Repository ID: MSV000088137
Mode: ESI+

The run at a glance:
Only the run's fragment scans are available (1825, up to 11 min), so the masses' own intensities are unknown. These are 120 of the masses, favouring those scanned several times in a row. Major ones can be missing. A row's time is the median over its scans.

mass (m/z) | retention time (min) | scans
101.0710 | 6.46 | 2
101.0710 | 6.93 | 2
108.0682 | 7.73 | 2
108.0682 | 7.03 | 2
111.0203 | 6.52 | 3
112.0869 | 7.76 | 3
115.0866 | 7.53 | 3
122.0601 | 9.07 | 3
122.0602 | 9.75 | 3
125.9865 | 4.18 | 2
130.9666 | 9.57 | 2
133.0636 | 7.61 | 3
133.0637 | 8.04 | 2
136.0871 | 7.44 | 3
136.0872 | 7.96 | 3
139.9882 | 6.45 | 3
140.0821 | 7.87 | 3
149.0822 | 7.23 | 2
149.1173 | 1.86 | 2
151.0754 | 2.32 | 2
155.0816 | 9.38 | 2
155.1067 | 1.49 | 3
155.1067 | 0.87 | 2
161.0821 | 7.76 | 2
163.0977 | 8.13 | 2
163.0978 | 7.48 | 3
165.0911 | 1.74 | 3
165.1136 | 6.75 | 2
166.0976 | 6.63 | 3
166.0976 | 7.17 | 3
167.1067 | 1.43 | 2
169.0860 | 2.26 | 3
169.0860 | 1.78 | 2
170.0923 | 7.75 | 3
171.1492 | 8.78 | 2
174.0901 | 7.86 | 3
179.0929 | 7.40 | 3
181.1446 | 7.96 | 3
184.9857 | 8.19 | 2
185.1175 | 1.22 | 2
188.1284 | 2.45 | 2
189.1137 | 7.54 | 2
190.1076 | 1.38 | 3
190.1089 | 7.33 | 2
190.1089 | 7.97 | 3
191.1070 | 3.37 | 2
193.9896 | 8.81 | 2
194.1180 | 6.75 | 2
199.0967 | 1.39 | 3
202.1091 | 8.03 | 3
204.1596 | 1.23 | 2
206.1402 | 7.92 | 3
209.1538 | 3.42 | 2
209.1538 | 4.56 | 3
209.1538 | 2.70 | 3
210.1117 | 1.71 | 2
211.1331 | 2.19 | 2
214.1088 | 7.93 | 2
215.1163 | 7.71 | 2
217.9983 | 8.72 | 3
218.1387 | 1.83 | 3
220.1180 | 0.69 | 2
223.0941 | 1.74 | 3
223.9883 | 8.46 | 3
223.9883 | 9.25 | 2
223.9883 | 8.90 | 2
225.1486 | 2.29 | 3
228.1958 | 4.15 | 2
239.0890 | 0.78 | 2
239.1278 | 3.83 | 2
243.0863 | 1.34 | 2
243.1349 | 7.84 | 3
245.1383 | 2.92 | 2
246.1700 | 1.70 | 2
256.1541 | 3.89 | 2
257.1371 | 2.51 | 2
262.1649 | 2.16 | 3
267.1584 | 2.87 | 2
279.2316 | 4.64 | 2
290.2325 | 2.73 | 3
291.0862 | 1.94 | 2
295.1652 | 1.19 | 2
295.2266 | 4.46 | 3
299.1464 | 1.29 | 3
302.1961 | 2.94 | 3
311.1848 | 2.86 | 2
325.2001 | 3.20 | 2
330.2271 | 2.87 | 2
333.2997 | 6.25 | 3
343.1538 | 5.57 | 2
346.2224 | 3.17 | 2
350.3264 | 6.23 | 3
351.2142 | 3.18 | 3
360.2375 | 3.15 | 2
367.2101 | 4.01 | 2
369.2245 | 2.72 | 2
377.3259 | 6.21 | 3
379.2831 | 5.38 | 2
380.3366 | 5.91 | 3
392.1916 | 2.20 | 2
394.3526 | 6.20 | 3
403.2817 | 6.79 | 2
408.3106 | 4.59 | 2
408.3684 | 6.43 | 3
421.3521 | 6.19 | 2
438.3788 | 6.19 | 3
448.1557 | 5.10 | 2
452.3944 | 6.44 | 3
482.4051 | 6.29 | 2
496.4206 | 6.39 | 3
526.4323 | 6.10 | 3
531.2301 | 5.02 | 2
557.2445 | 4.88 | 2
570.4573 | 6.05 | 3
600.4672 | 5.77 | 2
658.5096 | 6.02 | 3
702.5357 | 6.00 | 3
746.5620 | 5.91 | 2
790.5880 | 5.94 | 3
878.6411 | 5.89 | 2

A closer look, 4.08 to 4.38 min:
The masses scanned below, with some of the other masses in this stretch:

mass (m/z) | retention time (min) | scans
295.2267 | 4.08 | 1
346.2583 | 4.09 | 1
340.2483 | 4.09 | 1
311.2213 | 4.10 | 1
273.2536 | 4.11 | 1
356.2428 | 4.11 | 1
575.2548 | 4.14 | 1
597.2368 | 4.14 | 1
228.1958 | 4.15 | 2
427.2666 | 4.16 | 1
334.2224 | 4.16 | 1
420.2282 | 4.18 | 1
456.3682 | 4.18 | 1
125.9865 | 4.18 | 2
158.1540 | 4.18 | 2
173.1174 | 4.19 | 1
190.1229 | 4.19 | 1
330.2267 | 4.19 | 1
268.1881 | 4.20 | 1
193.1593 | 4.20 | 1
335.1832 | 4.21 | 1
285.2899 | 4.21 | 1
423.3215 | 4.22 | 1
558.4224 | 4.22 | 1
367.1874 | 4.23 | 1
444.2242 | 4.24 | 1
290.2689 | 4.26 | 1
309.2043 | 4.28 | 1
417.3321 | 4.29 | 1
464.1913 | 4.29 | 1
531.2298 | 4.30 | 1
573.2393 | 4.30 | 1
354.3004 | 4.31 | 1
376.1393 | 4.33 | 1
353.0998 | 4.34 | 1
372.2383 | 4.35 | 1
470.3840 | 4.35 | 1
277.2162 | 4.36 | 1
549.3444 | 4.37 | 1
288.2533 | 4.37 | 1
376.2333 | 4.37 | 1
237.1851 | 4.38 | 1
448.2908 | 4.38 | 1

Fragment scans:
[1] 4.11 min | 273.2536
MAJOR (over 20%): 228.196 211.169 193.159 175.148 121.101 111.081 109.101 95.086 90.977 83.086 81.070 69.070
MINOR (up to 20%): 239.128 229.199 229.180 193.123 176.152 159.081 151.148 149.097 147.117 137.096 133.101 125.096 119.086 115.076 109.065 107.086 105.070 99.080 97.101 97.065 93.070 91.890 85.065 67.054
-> Neutral losses: C2H7N to 228.196. Fragments with one fitting formula: 151.148 C11H19+, 115.076 C6H11O2+, 109.101 C8H13+, 99.080 C6H11O+, 97.101 C7H13+, 95.086 C7H11+, 85.065 C5H9O+, 83.086 C6H11+, 81.070 C6H9+, 69.070 C5H9+, 67.054 C5H7+. Tentative formulas, best first: C15H33N2O2+ 0.21. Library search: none.

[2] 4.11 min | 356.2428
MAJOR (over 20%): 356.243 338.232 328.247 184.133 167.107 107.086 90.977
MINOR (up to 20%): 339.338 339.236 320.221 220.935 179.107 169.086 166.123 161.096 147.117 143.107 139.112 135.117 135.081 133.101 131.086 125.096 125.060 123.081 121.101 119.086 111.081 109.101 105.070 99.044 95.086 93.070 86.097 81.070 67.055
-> The ion is C19H34NO5+.
Fragment ions: 67.055 C5H7+ | 81.070 C6H9+ | 86.097 C5H12N+ | 93.070 C7H9+ | 95.086 C7H11+ | 99.044 C5H7O2+ | 105.070 C8H9+ | 107.086 C8H11+ | 109.101 C8H13+ | 111.081 C7H11O+ | 119.086 C9H11+ | 121.101 C9H13+ | 123.081 C8H11O+ | 125.060 C7H9O2+ | 125.096 C8H13O+ | 131.086 C10H11+ | 133.101 C10H13+ | 135.081 C9H11O+ | 135.117 C10H15+ | 139.112 C9H15O+ | 143.107 C8H15O2+ | 147.117 C11H15+ | 161.096 C11H13O+ | 166.123 C10H16NO+ | 167.107 C10H15O2+ | 169.086 C9H13O3+ | 179.107 C11H15O2+ | 184.133 C10H18NO2+ | 320.221 C19H30NO3+ | 328.247 C18H34NO4+ | 338.232 C19H32NO4+ | 356.243 C19H34NO5+ precursor

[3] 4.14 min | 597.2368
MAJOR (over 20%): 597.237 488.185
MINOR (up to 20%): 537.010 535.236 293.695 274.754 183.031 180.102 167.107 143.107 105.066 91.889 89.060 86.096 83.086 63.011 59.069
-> Likely para-Hydroxyatorvastatin, CC(C)c1c(C(=O)Nc2ccc(O)cc2)c(-c2ccccc2)c(-c2ccc(F)cc2)n1CCC(O)CC(O)CC(=O)O (C33H35FN2O6, [M+Na]+). Class: Pyrroles. This ion alone may not settle the call.
Fragment ions: 83.086 C6H11+ | 86.096 C5H12N+ | 105.066 C3H9N2O2+ | 143.107 C8H15O2+ | 167.107 C10H15O2+ | 180.102 C10H14NO2+ | 535.236 C32H33FN2NaO3+ | 597.237 C33H35FN2NaO6+ precursor

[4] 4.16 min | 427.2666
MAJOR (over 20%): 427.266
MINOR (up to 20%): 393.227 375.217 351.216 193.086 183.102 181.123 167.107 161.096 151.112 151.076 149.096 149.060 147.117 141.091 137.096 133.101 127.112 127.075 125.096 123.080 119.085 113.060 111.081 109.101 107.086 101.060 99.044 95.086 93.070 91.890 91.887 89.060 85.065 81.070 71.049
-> C21H40NaO7+; most likely C21H40O7 as [M+Na]+. No structure assigned. Class: Fatty Acyls. This ion alone may not settle the call.
Fragment ions: 71.049 C4H7O+ | 81.070 C6H9+ | 85.065 C5H9O+ | 89.060 C4H9O2+ | 93.070 C7H9+ | 95.086 C7H11+ | 99.044 C5H7O2+ | 101.060 C5H9O2+ | 107.086 C8H11+ | 109.101 C8H13+ | 111.081 C7H11O+ | 113.060 C6H9O2+ | 119.085 C9H11+ | 123.080 C8H11O+ | 125.096 C8H13O+ | 127.075 C7H11O2+ | 127.112 C8H15O+ | 133.101 C10H13+ | 137.096 C9H13O+ | 141.091 C8H13O2+ | 147.117 C11H15+ | 149.060 C9H9O2+ | 149.096 C10H13O+ | 151.076 C9H11O2+ | 151.112 C10H15O+ | 161.096 C11H13O+ | 167.107 C10H15O2+ | 181.123 C11H17O2+ | 183.102 C10H15O3+ | 193.086 C11H13O3+ | 427.266 C21H40NaO7+ precursor

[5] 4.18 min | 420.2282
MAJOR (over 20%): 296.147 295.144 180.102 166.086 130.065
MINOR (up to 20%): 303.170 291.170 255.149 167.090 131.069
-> Best ion formula, uncertain: C25H30N3O3+.
Fragment ions: 130.065 C9H8N+ | 166.086 C9H12NO2+ | 180.102 C10H14NO2+ | 255.149 C16H19N2O+ | 291.170 C16H23N2O3+ | 295.144 C18H19N2O2+ | 303.170 C17H23N2O3+

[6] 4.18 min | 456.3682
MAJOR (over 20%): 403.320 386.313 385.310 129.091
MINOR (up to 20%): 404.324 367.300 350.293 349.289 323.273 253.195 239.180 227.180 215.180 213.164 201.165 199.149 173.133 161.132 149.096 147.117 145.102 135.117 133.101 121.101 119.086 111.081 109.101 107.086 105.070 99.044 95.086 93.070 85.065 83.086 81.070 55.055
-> Tentatively CC(O)C(O)CCC(C)C1CCC2C3C(O)CC4CC(O)CCC4(C)C3CC(O)C12C or a related isomer (C26H46O5, [M+NH4]+). Class: Steroids and steroid derivatives.
Ranked candidates for C26H46O5 [M+NH4]+: 0.22 CC(O)C(O)CCC(C)C1CCC2C3C(O)CC4CC(O)CCC4(C)C3CC(O)C12C | 0.13 CC(CCC(O)CCO)C1CCC2C3C(O)CC4CC(O)CCC4(C)C3CC(O)C12C | 0.65 something else
Fragment ions: 55.055 C4H7+ | 81.070 C6H9+ | 83.086 C6H11+ | 85.065 C5H9O+ | 93.070 C7H9+ | 95.086 C7H11+ | 99.044 C5H7O2+ | 105.070 C8H9+ | 107.086 C8H11+ | 109.101 C8H13+ | 111.081 C7H11O+ | 119.086 C9H11+ | 121.101 C9H13+ | 129.091 C7H13O2+ | 133.101 C10H13+ | 135.117 C10H15+ | 145.102 C11H13+ | 147.117 C11H15+ | 149.096 C10H13O+ | 161.132 C12H17+ | 173.133 C13H17+ | 201.165 C15H21+ | 213.164 C16H21+ | 215.180 C16H23+ | 227.180 C17H23+ | 239.180 C18H23+ | 323.273 C24H35+ | 367.300 C26H39O+ | 385.310 C26H41O2+ | 403.320 C26H43O3+

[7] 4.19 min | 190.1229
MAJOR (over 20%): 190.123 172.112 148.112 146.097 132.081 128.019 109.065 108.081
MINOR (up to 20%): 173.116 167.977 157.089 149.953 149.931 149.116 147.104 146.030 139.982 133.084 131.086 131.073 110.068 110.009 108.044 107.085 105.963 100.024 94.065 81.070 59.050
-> C12H16NO+; most likely C12H15NO as [M+H]+. No structure assigned.
Fragment ions: 59.050 C3H7O+ | 81.070 C6H9+ | 94.065 C6H8N+ | 107.085 C8H11+ | 108.044 C6H6NO+ | 108.081 C7H10N+ | 109.065 C7H9O+ | 131.086 C10H11+ | 132.081 C9H10N+ | 146.097 C10H12N+ | 147.104 C10H13N+• | 148.112 C10H14N+ | 157.089 C11H11N+• | 172.112 C12H14N+ | 190.123 C12H16NO+ precursor

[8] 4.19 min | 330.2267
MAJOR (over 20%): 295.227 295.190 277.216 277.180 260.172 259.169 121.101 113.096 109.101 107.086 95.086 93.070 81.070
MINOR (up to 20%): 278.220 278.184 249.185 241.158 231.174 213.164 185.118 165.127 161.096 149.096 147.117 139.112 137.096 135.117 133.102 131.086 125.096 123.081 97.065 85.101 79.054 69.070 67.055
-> C17H32NO5+; most likely C17H28O5 as [M+NH4]+. No structure assigned.
Fragment ions: 67.055 C5H7+ | 69.070 C5H9+ | 79.054 C6H7+ | 81.070 C6H9+ | 85.101 C6H13+ | 93.070 C7H9+ | 95.086 C7H11+ | 97.065 C6H9O+ | 107.086 C8H11+ | 109.101 C8H13+ | 113.096 C7H13O+ | 121.101 C9H13+ | 123.081 C8H11O+ | 125.096 C8H13O+ | 131.086 C10H11+ | 133.102 C10H13+ | 135.117 C10H15+ | 137.096 C9H13O+ | 139.112 C9H15O+ | 147.117 C11H15+ | 149.096 C10H13O+ | 161.096 C11H13O+ | 165.127 C11H17O+ | 185.118 C10H17O3+ | 213.164 C16H21+ | 231.174 C16H23O+ | 241.158 C17H21O+ | 249.185 C16H25O2+ | 259.169 C17H23O2+ | 277.180 C17H25O3+ | 295.190 C17H27O4+

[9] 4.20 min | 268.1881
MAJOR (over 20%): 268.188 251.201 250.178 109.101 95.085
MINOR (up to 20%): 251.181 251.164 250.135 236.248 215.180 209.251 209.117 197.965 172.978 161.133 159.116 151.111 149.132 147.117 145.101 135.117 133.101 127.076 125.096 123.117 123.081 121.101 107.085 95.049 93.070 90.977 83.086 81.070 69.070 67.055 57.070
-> Neutral losses: H2O to 250.178. Fragments with one fitting formula: 83.086 C6H11+, 69.070 C5H9+, 67.055 C5H7+, 57.070 C4H9+. Tentative formulas, best first: C13H27NNaO3+ 0.29. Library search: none.

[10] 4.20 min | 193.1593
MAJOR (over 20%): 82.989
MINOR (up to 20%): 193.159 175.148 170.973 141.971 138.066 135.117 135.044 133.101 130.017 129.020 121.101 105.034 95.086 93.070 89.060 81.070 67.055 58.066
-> Best ion formula, uncertain: C13H21O+. This scan alone may not settle the call. Some main peaks are unassigned, so the spectrum may be mixed.

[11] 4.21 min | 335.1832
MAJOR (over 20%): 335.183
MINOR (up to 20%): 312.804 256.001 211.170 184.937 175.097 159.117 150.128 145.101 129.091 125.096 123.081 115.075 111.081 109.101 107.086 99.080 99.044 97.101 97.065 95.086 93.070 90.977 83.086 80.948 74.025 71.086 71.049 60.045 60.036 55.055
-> Comes out with scan 8, and the two masses fit one molecule, C17H28O5, as [M+NH4]+ there and [M+Na]+ here. So this ion is probably C17H28NaO5+.
Fragment ions: 55.055 C4H7+ | 71.049 C4H7O+ | 71.086 C5H11+ | 83.086 C6H11+ | 93.070 C7H9+ | 95.086 C7H11+ | 97.065 C6H9O+ | 97.101 C7H13+ | 99.044 C5H7O2+ | 99.080 C6H11O+ | 107.086 C8H11+ | 109.101 C8H13+ | 111.081 C7H11O+ | 115.075 C6H11O2+ | 123.081 C8H11O+ | 125.096 C8H13O+ | 129.091 C7H13O2+ | 145.101 C11H13+ | 159.117 C12H15+ | 175.097 C8H15O4+ | 211.170 C13H23O2+ | 335.183 C17H28NaO5+ precursor

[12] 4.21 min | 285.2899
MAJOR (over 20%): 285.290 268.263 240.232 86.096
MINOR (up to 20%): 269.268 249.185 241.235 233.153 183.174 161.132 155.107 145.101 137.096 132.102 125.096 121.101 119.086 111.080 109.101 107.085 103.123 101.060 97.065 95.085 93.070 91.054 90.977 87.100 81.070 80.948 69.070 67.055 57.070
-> C17H37N2O+; most likely C17H36N2O as [M+H]+. No structure assigned.
Fragment ions: 57.070 C4H9+ | 67.055 C5H7+ | 69.070 C5H9+ | 81.070 C6H9+ | 86.096 C5H12N+ | 91.054 C7H7+ | 93.070 C7H9+ | 95.085 C7H11+ | 97.065 C6H9O+ | 103.123 C5H15N2+ | 107.085 C8H11+ | 109.101 C8H13+ | 111.080 C7H11O+ | 119.086 C9H11+ | 121.101 C9H13+ | 125.096 C8H13O+ | 137.096 C9H13O+ | 183.174 C12H23O+ | 240.232 C15H30NO+ | 268.263 C17H34NO+ | 285.290 C17H37N2O+ precursor

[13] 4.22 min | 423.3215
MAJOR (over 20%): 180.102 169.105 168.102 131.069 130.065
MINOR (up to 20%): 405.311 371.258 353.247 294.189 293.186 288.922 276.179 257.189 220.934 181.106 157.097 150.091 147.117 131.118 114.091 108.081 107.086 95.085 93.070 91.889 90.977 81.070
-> Best ion formula, uncertain: C24H43N2O4+. This scan alone may not settle the call.
Fragment ions: 81.070 C6H9+ | 93.070 C7H9+ | 95.085 C7H11+ | 107.086 C8H11+ | 108.081 C7H10N+ | 114.091 C6H12NO+ | 130.065 C9H8N+ | 131.118 C6H15N2O+ | 147.117 C11H15+ | 150.091 C9H12NO+ | 157.097 C7H13N2O2+ | 168.102 C9H14NO2+ | 180.102 C10H14NO2+ | 293.186 C16H25N2O3+ | 405.311 C24H41N2O3+

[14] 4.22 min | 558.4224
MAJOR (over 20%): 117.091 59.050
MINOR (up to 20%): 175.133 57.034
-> Likely PPG (9), CC(O)COC(C)COC(C)COC(C)COC(C)COC(C)COC(C)COC(C)COC(C)CO (C27H56O10, [M+NH4]+). Class: Organooxygen compounds.
Ranked candidates for C27H56O10 [M+NH4]+: 0.89 PPG (9), CC(O)COC(C)COC(C)COC(C)COC(C)COC(C)COC(C)COC(C)COC(C)CO | 0.11 something else
Fragment ions: 57.034 C3H5O+ | 59.050 C3H7O+ | 117.091 C6H13O2+ | 175.133 C9H19O3+

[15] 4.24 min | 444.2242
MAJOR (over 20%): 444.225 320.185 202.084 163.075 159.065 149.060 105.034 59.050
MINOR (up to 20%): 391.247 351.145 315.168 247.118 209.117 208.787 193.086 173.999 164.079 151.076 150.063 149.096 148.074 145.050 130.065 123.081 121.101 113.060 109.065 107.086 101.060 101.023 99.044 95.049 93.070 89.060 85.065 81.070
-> Best ion formula, uncertain: C21H34NO9+. This scan alone may not settle the call.
Fragment ions: 59.050 C3H7O+ | 81.070 C6H9+ | 85.065 C5H9O+ | 89.060 C4H9O2+ | 93.070 C7H9+ | 95.049 C6H7O+ | 99.044 C5H7O2+ | 101.023 C4H5O3+ | 101.060 C5H9O2+ | 105.034 C7H5O+ | 107.086 C8H11+ | 109.065 C7H9O+ | 113.060 C6H9O2+ | 121.101 C9H13+ | 123.081 C8H11O+ | 145.050 C6H9O4+ | 149.060 C9H9O2+ | 149.096 C10H13O+ | 151.076 C9H11O2+ | 159.065 C7H11O4+ | 163.075 C10H11O2+ | 193.086 C11H13O3+ | 209.117 C12H17O3+ | 247.118 C11H19O6+ | 315.168 C15H25NO6+• | 320.185 C18H26NO4+ | 351.145 C18H23O7+ | 444.225 C21H34NO9+ precursor

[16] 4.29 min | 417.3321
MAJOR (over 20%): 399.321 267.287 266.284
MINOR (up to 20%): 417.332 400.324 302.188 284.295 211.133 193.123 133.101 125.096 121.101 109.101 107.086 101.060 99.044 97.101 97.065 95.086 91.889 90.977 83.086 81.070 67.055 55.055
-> Best ion formula, uncertain: C22H45N2O5+.
Fragment ions: 55.055 C4H7+ | 67.055 C5H7+ | 81.070 C6H9+ | 83.086 C6H11+ | 95.086 C7H11+ | 97.065 C6H9O+ | 97.101 C7H13+ | 99.044 C5H7O2+ | 101.060 C5H9O2+ | 107.086 C8H11+ | 109.101 C8H13+ | 121.101 C9H13+ | 125.096 C8H13O+ | 133.101 C10H13+ | 193.123 C12H17O2+ | 211.133 C12H19O3+ | 266.284 C18H36N+ | 284.295 C18H38NO+ | 399.321 C22H43N2O4+ | 417.332 C22H45N2O5+ precursor

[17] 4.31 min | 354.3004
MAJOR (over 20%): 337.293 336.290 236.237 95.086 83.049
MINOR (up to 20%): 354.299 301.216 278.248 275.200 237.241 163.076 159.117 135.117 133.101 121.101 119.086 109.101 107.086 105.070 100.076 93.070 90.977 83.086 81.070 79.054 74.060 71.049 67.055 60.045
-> C21H40NO3+; most likely C21H39NO3 as [M+H]+. No structure assigned.
Fragment ions: 60.045 C2H6NO+ | 67.055 C5H7+ | 71.049 C4H7O+ | 74.060 C3H8NO+ | 79.054 C6H7+ | 81.070 C6H9+ | 83.049 C5H7O+ | 83.086 C6H11+ | 93.070 C7H9+ | 95.086 C7H11+ | 100.076 C5H10NO+ | 105.070 C8H9+ | 107.086 C8H11+ | 109.101 C8H13+ | 119.086 C9H11+ | 121.101 C9H13+ | 133.101 C10H13+ | 135.117 C10H15+ | 159.117 C12H15+ | 163.076 C10H11O2+ | 236.237 C16H30N+ | 278.248 C18H32NO+ | 336.290 C21H38NO2+ | 354.299 C21H40NO3+ precursor

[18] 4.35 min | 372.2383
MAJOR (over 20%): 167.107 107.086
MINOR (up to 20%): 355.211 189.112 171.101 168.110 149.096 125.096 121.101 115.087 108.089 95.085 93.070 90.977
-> C19H34NO6+; most likely C19H30O6 as [M+NH4]+. No structure assigned.
Fragment ions: 93.070 C7H9+ | 95.085 C7H11+ | 107.086 C8H11+ | 121.101 C9H13+ | 125.096 C8H13O+ | 149.096 C10H13O+ | 167.107 C10H15O2+ | 171.101 C9H15O3+ | 189.112 C9H17O4+ | 355.211 C19H31O6+

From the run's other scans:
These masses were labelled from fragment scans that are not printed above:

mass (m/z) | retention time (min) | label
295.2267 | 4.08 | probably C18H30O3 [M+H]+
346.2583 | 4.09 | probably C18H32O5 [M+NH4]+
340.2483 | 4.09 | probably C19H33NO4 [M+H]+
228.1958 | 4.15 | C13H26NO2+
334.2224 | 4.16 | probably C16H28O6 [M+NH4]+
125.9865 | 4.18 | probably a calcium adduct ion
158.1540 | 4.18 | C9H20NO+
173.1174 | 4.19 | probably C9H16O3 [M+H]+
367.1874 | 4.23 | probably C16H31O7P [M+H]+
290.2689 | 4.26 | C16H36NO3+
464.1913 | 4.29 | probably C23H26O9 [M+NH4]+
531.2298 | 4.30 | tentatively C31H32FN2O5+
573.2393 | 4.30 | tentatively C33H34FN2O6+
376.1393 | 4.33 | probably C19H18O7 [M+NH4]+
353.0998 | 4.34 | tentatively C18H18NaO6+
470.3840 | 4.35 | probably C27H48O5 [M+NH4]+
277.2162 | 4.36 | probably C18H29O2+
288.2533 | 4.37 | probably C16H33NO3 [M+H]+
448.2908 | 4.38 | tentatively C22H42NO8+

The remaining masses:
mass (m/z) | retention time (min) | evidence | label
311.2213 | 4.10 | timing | probably [M+H-H2O]+ of the molecule that gives 346.2583 (C18H32O5)
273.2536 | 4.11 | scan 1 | unlabelled
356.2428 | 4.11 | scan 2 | C19H34NO5+
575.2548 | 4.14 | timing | probably [M+H]+ of the molecule that gives 597.2368 (likely para-Hydroxyatorvastatin)
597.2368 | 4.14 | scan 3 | likely para-Hydroxyatorvastatin, C33H35FN2O6 [M+Na]+
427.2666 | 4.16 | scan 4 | probably C21H40O7 [M+Na]+
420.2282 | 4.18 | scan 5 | tentatively C25H30N3O3+
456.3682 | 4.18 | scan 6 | tentatively CC(O)C(O)CCC(C)C1CCC2C3C(O)CC4CC(O)CCC4(C)C3CC(O)C12C or an isomer, C26H46O5 [M+NH4]+
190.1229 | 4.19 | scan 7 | probably C12H15NO [M+H]+
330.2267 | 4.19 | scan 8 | probably C17H28O5 [M+NH4]+
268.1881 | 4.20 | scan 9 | unlabelled
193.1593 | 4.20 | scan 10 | tentatively C13H21O+ (the spectrum may be mixed)
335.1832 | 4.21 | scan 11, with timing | probably [M+Na]+ of the molecule that gives 330.2267 (C17H28O5)
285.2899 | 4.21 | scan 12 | probably C17H36N2O [M+H]+
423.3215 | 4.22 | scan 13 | tentatively C24H43N2O4+
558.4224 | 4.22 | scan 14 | likely PPG (9), C27H56O10 [M+NH4]+, usually a lab contaminant
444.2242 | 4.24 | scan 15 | tentatively C21H34NO9+
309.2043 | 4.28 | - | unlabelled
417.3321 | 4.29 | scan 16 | tentatively C22H45N2O5+
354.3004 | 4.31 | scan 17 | probably C21H39NO3 [M+H]+
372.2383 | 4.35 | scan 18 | probably C19H30O6 [M+NH4]+
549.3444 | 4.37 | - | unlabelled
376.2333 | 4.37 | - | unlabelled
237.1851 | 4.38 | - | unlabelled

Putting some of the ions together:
- At 4.09 min, 2 masses probably come from one molecule, C18H32O5: 346.2583 [M+NH4]+ and 311.2213 [M+H-H2O]+.
- At 4.14 min, 2 masses probably come from one molecule, likely para-Hydroxyatorvastatin (C33H35FN2O6): 597.2368 [M+Na]+ and 575.2548 [M+H]+.
- At 4.19 min, 2 masses probably come from one molecule, C17H28O5: 330.2267 [M+NH4]+ and 335.1832 [M+Na]+.